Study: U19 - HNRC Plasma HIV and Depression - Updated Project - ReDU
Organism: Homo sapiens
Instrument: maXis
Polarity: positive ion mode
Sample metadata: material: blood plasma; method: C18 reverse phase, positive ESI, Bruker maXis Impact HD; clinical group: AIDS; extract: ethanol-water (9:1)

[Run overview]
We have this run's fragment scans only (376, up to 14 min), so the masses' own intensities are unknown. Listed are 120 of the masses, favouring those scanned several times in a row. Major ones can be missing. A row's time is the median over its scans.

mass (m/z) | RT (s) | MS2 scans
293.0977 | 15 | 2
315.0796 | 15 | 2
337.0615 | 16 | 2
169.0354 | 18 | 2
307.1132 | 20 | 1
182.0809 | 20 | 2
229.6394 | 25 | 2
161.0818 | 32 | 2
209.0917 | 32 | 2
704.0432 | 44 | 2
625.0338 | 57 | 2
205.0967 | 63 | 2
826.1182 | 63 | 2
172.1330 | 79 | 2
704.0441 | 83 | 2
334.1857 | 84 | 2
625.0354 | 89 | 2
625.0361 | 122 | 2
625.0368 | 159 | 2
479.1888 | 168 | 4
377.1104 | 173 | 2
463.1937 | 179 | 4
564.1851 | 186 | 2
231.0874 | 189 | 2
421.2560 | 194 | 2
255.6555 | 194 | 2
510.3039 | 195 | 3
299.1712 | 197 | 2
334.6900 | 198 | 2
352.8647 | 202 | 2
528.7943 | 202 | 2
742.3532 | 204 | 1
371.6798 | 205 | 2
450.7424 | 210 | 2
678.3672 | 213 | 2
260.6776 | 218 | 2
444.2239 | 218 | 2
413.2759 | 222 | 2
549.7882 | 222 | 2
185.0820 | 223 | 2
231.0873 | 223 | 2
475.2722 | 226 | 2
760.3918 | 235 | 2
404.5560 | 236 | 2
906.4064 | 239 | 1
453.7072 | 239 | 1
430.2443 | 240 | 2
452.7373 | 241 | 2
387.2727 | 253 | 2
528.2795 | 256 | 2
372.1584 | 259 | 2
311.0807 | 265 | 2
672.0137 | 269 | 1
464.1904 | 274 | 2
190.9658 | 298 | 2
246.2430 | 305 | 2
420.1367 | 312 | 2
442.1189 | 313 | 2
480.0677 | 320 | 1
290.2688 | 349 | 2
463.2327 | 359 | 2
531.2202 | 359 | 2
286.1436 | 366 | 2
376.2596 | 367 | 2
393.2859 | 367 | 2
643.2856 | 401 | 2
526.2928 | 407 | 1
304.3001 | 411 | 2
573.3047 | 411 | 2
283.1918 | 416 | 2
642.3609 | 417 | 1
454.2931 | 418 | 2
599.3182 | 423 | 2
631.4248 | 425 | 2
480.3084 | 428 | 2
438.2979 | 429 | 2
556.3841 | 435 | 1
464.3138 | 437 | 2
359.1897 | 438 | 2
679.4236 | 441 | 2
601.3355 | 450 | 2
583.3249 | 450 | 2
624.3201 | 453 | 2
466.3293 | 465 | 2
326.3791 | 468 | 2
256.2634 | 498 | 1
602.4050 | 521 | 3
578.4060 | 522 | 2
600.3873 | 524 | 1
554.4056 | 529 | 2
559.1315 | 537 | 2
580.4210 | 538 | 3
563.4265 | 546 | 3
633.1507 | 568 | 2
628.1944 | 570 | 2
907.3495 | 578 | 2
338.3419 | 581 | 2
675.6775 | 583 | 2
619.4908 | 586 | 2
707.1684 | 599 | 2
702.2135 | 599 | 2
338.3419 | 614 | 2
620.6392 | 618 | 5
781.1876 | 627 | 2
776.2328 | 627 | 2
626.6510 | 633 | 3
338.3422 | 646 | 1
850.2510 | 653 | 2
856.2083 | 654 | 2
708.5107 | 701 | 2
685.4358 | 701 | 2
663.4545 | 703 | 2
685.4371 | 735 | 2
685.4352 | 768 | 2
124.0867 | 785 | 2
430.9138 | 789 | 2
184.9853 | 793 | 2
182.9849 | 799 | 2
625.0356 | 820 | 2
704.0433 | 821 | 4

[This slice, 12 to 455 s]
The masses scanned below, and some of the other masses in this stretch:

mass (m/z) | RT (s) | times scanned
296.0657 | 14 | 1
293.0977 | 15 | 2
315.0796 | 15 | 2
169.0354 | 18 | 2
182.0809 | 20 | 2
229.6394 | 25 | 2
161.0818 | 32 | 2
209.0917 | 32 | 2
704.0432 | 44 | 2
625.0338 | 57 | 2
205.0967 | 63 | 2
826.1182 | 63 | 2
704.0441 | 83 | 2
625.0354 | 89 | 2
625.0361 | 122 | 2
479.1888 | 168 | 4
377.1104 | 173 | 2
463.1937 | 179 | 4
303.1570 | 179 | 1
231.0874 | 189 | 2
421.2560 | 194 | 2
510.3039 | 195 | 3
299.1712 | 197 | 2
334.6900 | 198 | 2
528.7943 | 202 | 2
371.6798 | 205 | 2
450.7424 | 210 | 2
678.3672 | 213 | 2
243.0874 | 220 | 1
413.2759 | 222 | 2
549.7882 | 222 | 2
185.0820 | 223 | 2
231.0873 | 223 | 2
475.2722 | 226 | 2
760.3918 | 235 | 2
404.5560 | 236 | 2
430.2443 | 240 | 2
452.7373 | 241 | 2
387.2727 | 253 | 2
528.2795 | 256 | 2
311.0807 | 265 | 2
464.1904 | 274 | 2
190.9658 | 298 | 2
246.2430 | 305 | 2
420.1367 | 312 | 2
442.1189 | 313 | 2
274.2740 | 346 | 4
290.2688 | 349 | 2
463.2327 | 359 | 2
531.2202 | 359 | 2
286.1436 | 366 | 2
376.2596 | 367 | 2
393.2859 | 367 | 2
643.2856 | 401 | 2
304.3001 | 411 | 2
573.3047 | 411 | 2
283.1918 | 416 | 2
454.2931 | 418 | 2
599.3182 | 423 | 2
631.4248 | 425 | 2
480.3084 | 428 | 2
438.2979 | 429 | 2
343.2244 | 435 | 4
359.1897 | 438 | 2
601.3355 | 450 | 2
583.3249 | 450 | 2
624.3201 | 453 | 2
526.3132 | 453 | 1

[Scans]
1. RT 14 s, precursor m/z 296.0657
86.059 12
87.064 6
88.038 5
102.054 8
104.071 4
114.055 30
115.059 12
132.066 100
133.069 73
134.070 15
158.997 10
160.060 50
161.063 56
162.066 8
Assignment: Small ions: 132.066 C5H10NO3+, 114.055 C5H8NO2+, 102.054 C4H8NO2+, 88.038 C3H6NO2+, 86.059 C4H8NO+.

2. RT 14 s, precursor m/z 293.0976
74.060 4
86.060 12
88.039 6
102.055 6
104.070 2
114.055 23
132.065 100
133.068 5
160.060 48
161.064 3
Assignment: [M+H]+, C10H16N2O8, O=C(O)CN(CCN(CC(=O)O)CC(=O)O)CC(=O)O, EDTA [level 2]. Compound class: Organic acids and derivatives > Carboxylic acids and derivatives.
Peak formulas, by exact mass:
  160.060: C6H10NO4+ (C4H7NO4 lost)
  132.065: C5H10NO3+ (C5H7NO5 lost)
  114.055: C5H8NO2+ (C5H9NO6 lost)
  104.070: C4H10NO2+ (C6H7NO6 lost)
  102.055: C4H8NO2+ (C6H9NO6 lost)
  88.039: C3H6NO2+
  86.060: C4H8NO+
  74.060: C3H8NO+

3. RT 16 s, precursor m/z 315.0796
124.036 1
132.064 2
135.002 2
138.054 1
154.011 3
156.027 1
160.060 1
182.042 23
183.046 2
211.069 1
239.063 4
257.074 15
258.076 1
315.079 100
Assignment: Appears at about the same time as scan 2, and the two masses fit one molecule, C10H16N2O8, as [M+H]+ there and [M+Na]+ here. Level 3: C10H16N2O8 | [M+Na]+ | EDTA or isomer | O=C(O)CN(CCN(CC(=O)O)CC(=O)O)CC(=O)O. Compound class: Organic acids and derivatives / Carboxylic acids and derivatives.
Peak formulas, by exact mass:
  315.079: C10H16N2NaO8+ precursor
  257.074: C8H14N2NaO6+ (C2H2O2 lost)
  239.063: C8H12N2NaO5+ (C2H4O3 lost)
  182.042: C6H9NNaO4+ (C4H7NO4 lost)
  156.027: C4H7NNaO4+ (C6H9NO4 lost)
  154.011: C4H5NNaO4+ (C6H11NO4 lost)
  138.054: C7H8NO2+ (C3H8NNaO6 lost)

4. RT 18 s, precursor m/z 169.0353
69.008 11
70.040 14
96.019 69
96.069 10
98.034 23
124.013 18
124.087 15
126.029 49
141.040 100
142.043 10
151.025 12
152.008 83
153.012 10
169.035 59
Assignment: C5H4N4O3, [M+H]+: Uric acid or an isomer (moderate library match). c12[nH]c(=O)[nH]c1[nH]c(=O)[nH]c2=O. Class: Organoheterocyclic compounds > Imidazopyrimidines.
Peak formulas, by exact mass:
  169.035: C5H5N4O3+ precursor
  151.025: C5H3N4O2+ (H2O lost)
  141.040: C4H5N4O2+ (CO lost)
  126.029: C4H4N3O2+ (HNCO lost)
  124.013: C4H2N3O2+ (CH3NO lost)
  98.034: C3H4N3O+ (C2HNO2 lost)
  96.019: C3H2N3O+ (C2H3NO2 lost)
  69.008: C2HN2O+ (C3H4N2O2 lost)

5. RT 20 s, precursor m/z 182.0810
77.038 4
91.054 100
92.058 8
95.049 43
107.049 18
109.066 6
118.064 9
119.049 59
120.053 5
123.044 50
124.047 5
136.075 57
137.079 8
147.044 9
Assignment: Neutral formula C9H11NO3 ([M+H]+); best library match Tyrosine, SMILES NC(Cc1ccc(O)cc1)C(=O)O. (Carboxylic acids and derivatives).
Peak formulas, by exact mass:
  147.044: C9H7O2+ (H2O + NH3 lost)
  136.075: C8H10NO+ tyrosine immonium
  123.044: C7H7O2+ (C2H5NO lost)
  119.049: C8H7O+ (CH5NO2 lost)
  118.064: C8H8N+ (CH2O2 + H2O lost)
  109.066: C7H9O+ (C2H3NO2 lost)
  107.049: C7H7O+ hydroxybenzyl
  95.049: C6H7O+ (C3H5NO2 lost)
  91.054: C7H7+ benzyl/tropylium
  77.038: C6H5+ phenyl

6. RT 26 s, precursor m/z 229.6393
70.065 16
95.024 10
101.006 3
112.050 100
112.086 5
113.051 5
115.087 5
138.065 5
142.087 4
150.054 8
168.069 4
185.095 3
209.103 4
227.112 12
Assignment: Not annotated.

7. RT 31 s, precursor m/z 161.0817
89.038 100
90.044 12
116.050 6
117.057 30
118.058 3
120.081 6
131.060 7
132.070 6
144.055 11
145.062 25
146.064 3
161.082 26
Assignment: Level 2: hydralazine | C8H8N4 | [M+H]+ | NNc1nncc2ccccc12. (Organoheterocyclic compounds / Diazanaphthalenes).
Peak formulas, by exact mass:
  161.082: C8H9N4+ precursor
  145.062: C8H7N3+•
  144.055: C8H6N3+ (NH3 lost)

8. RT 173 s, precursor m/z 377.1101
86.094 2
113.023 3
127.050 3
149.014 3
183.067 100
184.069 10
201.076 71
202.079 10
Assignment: Likely formula C16H16N4O7 ([M+H]+, ion C16H17N4O7+). Confidence 0.82.
Ranked candidates for C16H16N4O7 [M+H]+:
  O=C(O)C1OC(OCc2nnc3c4ccccc4cnn23)C(O)C(O)C1O (in silico), p=21%
  not listed, p=79%
Peak formulas, by exact mass:
  183.067: C10H7N4+ (C6H10O7 lost)

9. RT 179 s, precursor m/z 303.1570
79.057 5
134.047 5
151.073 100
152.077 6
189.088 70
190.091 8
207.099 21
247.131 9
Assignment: Likely formula C14H18N6O2 ([M+H]+, ion C14H19N6O2+). Confidence 0.80. Likely class: Nucleoside and nucleotide analogues.
Peak formulas, by exact mass:
  207.099: C8H11N6O+ (C6H8O lost)
  189.088: C8H9N6+ (C6H10O2 lost)

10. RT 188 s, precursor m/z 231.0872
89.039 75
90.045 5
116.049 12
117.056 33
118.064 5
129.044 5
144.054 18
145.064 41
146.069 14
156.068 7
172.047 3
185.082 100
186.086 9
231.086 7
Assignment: [M+H]+ of C11H10N4O2; a weak lead is Hydralazine pyruvate hydrazone, CC(=NNc1nncc2ccccc12)C(=O)O or something close to it. Confidence 0.52. Likely class: Diazines.
Ranked candidates for C11H10N4O2 [M+H]+:
  Hydralazine pyruvate hydrazone, CC(=NNc1nncc2ccccc12)C(=O)O, p=36%
  not listed, p=64%
Peak formulas, by exact mass:
  231.086: C11H11N4O2+ precursor
  185.082: C10H9N4+ (CH2O2 lost)
  129.044: C8H5N2+ (C3H6N2O2 lost)
  117.056: C8H7N+•
  116.049: C8H6N+ (C3H5N3O2 lost)
  89.039: C7H5+ (C4H6N4O2 lost)

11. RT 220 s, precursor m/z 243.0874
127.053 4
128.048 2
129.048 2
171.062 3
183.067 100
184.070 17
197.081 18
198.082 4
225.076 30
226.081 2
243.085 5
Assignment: Tentatively 3-([1,2,4]triazolo[3,4-a]phthalazin-3-yl)propanoic acid, O=C(O)CCc1nnc2c3ccccc3cnn12 (C12H10N4O2, [M+H]+). Confidence 0.57. Likely class: Diazanaphthalenes.
Ranked candidates for C12H10N4O2 [M+H]+:
  3-([1,2,4]triazolo[3,4-a]phthalazin-3-yl)propanoic acid, O=C(O)CCc1nnc2c3ccccc3cnn12, p=57%
  O=C(O)CCN1N=Cc2cccc3cnnc1c23, p=11%
  3-([1,2,4]triazolo[1,5-c]quinazolin-2-yl)propanoic acid, O=C(O)CCc1nc2c3ccccc3ncn2n1, p=6%
  not listed, p=26%
Peak formulas, by exact mass:
  243.085: C12H11N4O2+ precursor
  225.076: C12H9N4O+ (H2O lost)
  197.081: C11H9N4+ (CH2O2 lost)
  183.067: C10H7N4+ (C2H4O2 lost)

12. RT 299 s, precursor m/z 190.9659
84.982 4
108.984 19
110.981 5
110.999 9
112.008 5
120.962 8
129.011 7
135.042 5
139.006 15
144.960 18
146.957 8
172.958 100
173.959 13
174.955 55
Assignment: Likely formula C7H4Cl2O2 ([M+H]+, ion C7H5Cl2O2+).

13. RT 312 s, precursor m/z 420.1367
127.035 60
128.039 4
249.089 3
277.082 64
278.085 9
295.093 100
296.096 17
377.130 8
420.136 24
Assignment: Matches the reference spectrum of Dolutegravir. Formula C20H19F2N3O5, ion [M+H]+, structure CC1CCOC2Cn3cc(C(=O)NCc4ccc(F)cc4F)c(=O)c(O)c3C(=O)N12. (Organoheterocyclic compounds > Pyridines and derivatives).
Peak formulas, by exact mass:
  420.136: C20H20F2N3O5+ precursor
  377.130: C19H19F2N2O4+ (HNCO lost)
  295.093: C19H13F2O+ (CH7N3O4 lost)

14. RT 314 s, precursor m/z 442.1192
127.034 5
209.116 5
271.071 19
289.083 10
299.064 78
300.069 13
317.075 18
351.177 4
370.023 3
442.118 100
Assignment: Elutes with scan 13, and together they fit one molecule, C20H19F2N3O5, as [M+H]+ there and [M+Na]+ here. Likely Dolutegravir, CC1CCOC2Cn3cc(C(=O)NCc4ccc(F)cc4F)c(=O)c(O)c3C(=O)N12 (C20H19F2N3O5, [M+Na]+). Confidence 0.87. Likely class: Pyridines and derivatives.
Ranked candidates for C20H19F2N3O5 [M+Na]+:
  Dolutegravir, CC1CCOC2Cn3cc(C(=O)NCc4ccc(F)cc4F)c(=O)c(O)c3C(=O)N12, p=87%
  not listed, p=13%
Peak formulas, by exact mass:
  442.118: C20H19F2N3NaO5+ precursor
  370.023: C15H7F2N3NaO5+ (C5H12 lost)

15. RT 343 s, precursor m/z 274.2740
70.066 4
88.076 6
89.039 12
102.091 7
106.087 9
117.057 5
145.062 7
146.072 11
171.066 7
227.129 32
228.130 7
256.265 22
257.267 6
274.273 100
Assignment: Ion formula C16H36NO2+; adduct and structure open.

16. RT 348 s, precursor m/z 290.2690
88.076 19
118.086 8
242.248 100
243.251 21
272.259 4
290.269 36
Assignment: Likely formula C16H35NO3 ([M+H]+, ion C16H36NO3+). Confidence 0.81. Likely class: Organonitrogen compounds.
Ranked candidates for C16H35NO3 [M+H]+:
  N,N-bis(2-hydroxyethyl)dodecan-1-amine oxide, CCCCCCCCCCCC[N+]([O-])(CCO)CCO, p=46%
  not listed, p=54%
Peak formulas, by exact mass:
  290.269: C16H36NO3+ precursor
  242.248: C15H32NO+ (CH4O2 lost)
  118.086: C5H12NO2+ (C11H24O lost)
  88.076: C4H10NO+

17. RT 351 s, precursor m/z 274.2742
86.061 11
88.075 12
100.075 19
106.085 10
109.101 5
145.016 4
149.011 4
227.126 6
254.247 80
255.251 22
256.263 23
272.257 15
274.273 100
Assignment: Ion formula C16H36NO2+; adduct and structure open.

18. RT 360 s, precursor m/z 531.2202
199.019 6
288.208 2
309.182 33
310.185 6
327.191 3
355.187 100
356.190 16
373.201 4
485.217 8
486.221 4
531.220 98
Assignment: Likely formula C26H36O10 ([M+Na]+, ion C26H36NaO10+). Confidence 0.90.
Peak formulas, by exact mass:
  531.220: C26H36NaO10+ precursor
  485.217: C25H34NaO8+ (CH2O2 lost)
  355.187: C20H28NaO4+ (C6H8O6 lost)
  309.182: C19H26NaO2+

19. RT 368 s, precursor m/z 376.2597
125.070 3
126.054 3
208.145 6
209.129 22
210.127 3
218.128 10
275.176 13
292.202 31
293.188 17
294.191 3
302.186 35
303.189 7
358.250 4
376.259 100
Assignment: Likely CC(C)(C)C(=O)Nc1cc(NC(=O)C(C)(C)C)cc(NC(=O)C(C)(C)C)c1 (C21H33N3O3, [M+H]+). Confidence 0.71. Likely class: Benzene and substituted derivatives.
Ranked candidates for C21H33N3O3 [M+H]+:
  CC(C)(C)C(=O)Nc1cc(NC(=O)C(C)(C)C)cc(NC(=O)C(C)(C)C)c1, p=71%
  not listed, p=29%
Peak formulas, by exact mass:
  376.259: C21H34N3O3+ precursor
  358.250: C21H32N3O2+ (H2O lost)
  302.186: C17H24N3O2+ (C4H10O lost)
  292.202: C16H26N3O2+ (C5H8O lost)
  275.176: C16H23N2O2+ (C5H11NO lost)
  218.128: C12H16N3O+ (C9H18O2 lost)
  209.129: C11H17N2O2+ (C10H17NO lost)
  126.054: C6H8NO2+
  125.070: C6H9N2O+

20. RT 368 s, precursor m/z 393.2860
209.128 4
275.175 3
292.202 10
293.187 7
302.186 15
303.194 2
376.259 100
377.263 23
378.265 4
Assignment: Elutes with scan 19, and together they fit one molecule, C21H33N3O3, as [M+H]+ there and [M+NH4]+ here. Tentatively CC(C)(C)C(=O)Nc1cc(NC(=O)C(C)(C)C)cc(NC(=O)C(C)(C)C)c1 (C21H33N3O3, [M+NH4]+). Confidence 0.67. Likely class: Benzene and substituted derivatives.
Ranked candidates for C21H33N3O3 [M+NH4]+:
  CC(C)(C)C(=O)Nc1cc(NC(=O)C(C)(C)C)cc(NC(=O)C(C)(C)C)c1, p=67%
  N-[3,5-bis(2-methylbutanoylamino)phenyl]-2-methylbutanamide, CCC(C)C(=O)Nc1cc(NC(=O)C(C)CC)cc(NC(=O)C(C)CC)c1, p=5%
  not listed, p=28%
Peak formulas, by exact mass:
  376.259: C21H34N3O3+ (NH3 lost)
  302.186: C19H26O3+•
  293.187: C16H25N2O3+ (C5H12N2 lost)
  292.202: C16H26N3O2+ (C5H11NO lost)
  209.128: C11H17N2O2+ (C10H20N2O lost)

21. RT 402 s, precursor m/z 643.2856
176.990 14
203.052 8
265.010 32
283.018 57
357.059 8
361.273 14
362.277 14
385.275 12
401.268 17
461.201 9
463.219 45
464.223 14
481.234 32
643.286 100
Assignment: Tentatively the lipid LPI 20:4 (C29H49O12P, [M+Na]+). Confidence 0.57.
Peak formulas, by exact mass:
  643.286: C29H49NaO12P+ precursor
  463.219: C23H37NaO6P+ (C6H12O6 lost)
  385.275: C25H37O3+
  357.059: C11H18O11P+
  283.018: C6H13NaO9P+
  203.052: C6H12NaO6+

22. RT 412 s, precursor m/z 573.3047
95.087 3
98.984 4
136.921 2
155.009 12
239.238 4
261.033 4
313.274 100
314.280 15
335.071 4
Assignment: Probably LPI 16:0, C25H49O12P, as [M+H]+. Confidence 0.90.
Peak formulas, by exact mass:
  313.274: C19H37O3+

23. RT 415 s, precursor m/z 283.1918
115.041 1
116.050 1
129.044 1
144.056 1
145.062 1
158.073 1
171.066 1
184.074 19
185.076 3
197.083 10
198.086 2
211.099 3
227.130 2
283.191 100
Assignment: Candidate ion formulas, none certain: C17H23N4+, score 0.57. If right, neutral C17H22N4, [M+H]+. Under C17H23N4+: fragment formulas: 197.083 C11H9N4+, 171.066 C9H7N4+, 144.056 C8H6N3+, 129.044 C8H5N2+, 116.050 C8H6N+.

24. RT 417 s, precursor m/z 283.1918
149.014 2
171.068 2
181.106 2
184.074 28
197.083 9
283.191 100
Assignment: Candidate ion formulas, none certain: C17H23N4+, score 0.39.

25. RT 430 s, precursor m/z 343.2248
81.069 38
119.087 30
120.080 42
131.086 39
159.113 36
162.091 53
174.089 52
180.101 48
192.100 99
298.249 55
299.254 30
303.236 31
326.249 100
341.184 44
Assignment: Small ions: 131.086 C10H11+, 81.069 C6H9+.

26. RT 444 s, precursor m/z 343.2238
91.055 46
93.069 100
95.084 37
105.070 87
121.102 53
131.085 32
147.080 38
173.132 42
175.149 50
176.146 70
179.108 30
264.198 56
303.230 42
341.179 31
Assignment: Ion formula probably C20H32NaO3+. Confidence 0.65.
Peak formulas, by exact mass:
  175.149: C13H19+ (C7H13NaO3 lost)
  173.132: C13H17+ (C7H15NaO3 lost)
  147.080: C10H11O+ (C10H21NaO2 lost)
  131.085: C10H11+
  121.102: C9H13+
  105.070: C8H9+
  93.069: C7H9+
  91.055: C7H7+

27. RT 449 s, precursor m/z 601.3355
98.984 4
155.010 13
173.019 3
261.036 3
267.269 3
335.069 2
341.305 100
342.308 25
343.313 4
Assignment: Probably LPI 18:0, C27H53O12P, as [M+H]+. Confidence 0.78.
Peak formulas, by exact mass:
  341.305: C21H41O3+
  155.010: C3H8O5P+

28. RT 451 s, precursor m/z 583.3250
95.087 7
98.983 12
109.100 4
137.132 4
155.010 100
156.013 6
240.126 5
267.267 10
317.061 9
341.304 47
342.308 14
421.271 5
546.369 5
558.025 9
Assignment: Probably LPI 18:0, C27H53O12P, as [M+H-H2O]+. Confidence 0.76.
Peak formulas, by exact mass:
  421.271: C21H42O6P+ (C6H10O5 lost)
  341.304: C21H41O3+
  267.267: C18H35O+
  155.010: C3H8O5P+
  137.132: C10H17+

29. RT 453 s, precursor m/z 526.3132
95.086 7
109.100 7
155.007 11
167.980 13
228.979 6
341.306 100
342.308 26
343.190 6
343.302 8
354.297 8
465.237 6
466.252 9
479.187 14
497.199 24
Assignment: Ion formula C24H49NO9P+; adduct and structure open. Confidence 0.91. Likely class: Glycerophospholipids. This scan alone may not settle the call.
Peak formulas, by exact mass:
  466.252: C21H41NO8P+ (C3H8O lost)
  354.297: C21H40NO3+ (C3H9O6P lost)
  341.306: C21H41O3+ (C3H8NO6P lost)
  109.100: C8H13+
  95.086: C7H11+

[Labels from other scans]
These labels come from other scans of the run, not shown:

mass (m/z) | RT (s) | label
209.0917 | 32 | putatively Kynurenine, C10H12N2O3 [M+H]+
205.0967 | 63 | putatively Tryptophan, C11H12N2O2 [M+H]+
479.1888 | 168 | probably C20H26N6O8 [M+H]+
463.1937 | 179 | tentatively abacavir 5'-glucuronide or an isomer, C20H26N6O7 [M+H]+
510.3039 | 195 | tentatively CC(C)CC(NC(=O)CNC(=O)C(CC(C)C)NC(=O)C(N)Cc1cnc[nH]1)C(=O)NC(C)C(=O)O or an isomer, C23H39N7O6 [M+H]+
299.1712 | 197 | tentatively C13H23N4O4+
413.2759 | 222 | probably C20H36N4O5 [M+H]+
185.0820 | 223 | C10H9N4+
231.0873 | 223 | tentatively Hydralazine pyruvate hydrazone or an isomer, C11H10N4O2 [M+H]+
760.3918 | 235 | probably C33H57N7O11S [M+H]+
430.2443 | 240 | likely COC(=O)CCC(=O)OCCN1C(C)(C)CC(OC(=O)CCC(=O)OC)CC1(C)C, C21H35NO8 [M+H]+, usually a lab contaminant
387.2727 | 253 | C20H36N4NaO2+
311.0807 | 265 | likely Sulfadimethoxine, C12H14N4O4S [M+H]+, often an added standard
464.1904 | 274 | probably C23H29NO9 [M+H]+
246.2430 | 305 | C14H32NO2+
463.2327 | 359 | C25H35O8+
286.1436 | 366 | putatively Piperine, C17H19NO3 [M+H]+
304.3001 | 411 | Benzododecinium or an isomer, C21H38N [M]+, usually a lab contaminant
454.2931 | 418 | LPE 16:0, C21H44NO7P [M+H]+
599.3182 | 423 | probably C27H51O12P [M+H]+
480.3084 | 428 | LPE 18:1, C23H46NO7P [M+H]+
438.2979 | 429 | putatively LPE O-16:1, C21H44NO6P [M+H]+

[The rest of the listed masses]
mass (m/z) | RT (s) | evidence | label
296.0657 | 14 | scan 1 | unknown
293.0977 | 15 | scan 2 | putatively EDTA, C10H16N2O8 [M+H]+, usually a lab contaminant
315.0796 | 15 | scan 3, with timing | probably [M+Na]+ of the molecule that gives 293.0977 (putatively EDTA), usually a lab contaminant
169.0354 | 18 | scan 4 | tentatively Uric acid or an isomer, C5H4N4O3 [M+H]+
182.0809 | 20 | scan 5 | putatively Tyrosine, C9H11NO3 [M+H]+
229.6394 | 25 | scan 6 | unknown
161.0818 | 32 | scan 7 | putatively hydralazine, C8H8N4 [M+H]+
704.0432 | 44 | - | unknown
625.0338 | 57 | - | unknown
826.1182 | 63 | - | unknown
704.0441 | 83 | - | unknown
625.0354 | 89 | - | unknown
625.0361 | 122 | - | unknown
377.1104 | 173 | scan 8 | probably C16H16N4O7 [M+H]+
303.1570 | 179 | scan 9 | probably C14H18N6O2 [M+H]+
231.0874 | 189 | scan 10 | tentatively Hydralazine pyruvate hydrazone or an isomer, C11H10N4O2 [M+H]+
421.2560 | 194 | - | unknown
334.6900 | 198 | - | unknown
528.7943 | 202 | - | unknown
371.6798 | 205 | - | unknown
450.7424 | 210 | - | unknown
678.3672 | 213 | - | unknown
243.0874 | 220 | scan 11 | tentatively 3-([1,2,4]triazolo[3,4-a]phthalazin-3-yl)propanoic acid, C12H10N4O2 [M+H]+
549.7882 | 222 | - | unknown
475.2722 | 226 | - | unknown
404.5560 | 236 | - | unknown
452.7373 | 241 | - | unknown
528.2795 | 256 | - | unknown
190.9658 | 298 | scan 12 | probably C7H4Cl2O2 [M+H]+
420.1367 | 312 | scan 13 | putatively Dolutegravir, C20H19F2N3O5 [M+H]+
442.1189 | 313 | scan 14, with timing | probably [M+Na]+ of the molecule that gives 420.1367 (putatively Dolutegravir)
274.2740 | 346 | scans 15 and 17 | probably C16H36NO2+
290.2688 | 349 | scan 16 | probably C16H35NO3 [M+H]+
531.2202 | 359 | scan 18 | probably C26H36O10 [M+Na]+
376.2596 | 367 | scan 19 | likely CC(C)(C)C(=O)Nc1cc(NC(=O)C(C)(C)C)cc(NC(=O)C(C)(C)C)c1, C21H33N3O3 [M+H]+, usually a lab contaminant
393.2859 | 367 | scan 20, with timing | probably [M+NH4]+ of the molecule that gives 376.2596 (C21H33N3O3), usually a lab contaminant
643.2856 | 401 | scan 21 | tentatively LPI 20:4, C29H49O12P [M+Na]+
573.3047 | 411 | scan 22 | likely LPI 16:0, C25H49O12P [M+H]+
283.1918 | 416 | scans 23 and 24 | unknown
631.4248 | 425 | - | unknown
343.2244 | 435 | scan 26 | tentatively C20H32NaO3+
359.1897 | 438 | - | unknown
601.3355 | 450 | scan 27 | likely LPI 18:0, C27H53O12P [M+H]+
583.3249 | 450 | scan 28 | likely LPI 18:0, C27H53O12P [M+H-H2O]+
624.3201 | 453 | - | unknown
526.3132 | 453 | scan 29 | probably C24H49NO9P+

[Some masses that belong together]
- At 15 s, 2 masses probably come from one molecule, putatively EDTA (C10H16N2O8), usually a lab contaminant: 293.0977 [M+H]+ and 315.0796 [M+Na]+.
- At 312 s, 2 masses probably come from one molecule, putatively Dolutegravir (C20H19F2N3O5): 420.1367 [M+H]+ and 442.1189 [M+Na]+.
- At 367 s, 2 masses probably come from one molecule, likely CC(C)(C)C(=O)Nc1cc(NC(=O)C(C)(C)C)cc(NC(=O)C(C)(C)C)c1 (C21H33N3O3), usually a lab contaminant: 376.2596 [M+H]+ and 393.2859 [M+NH4]+.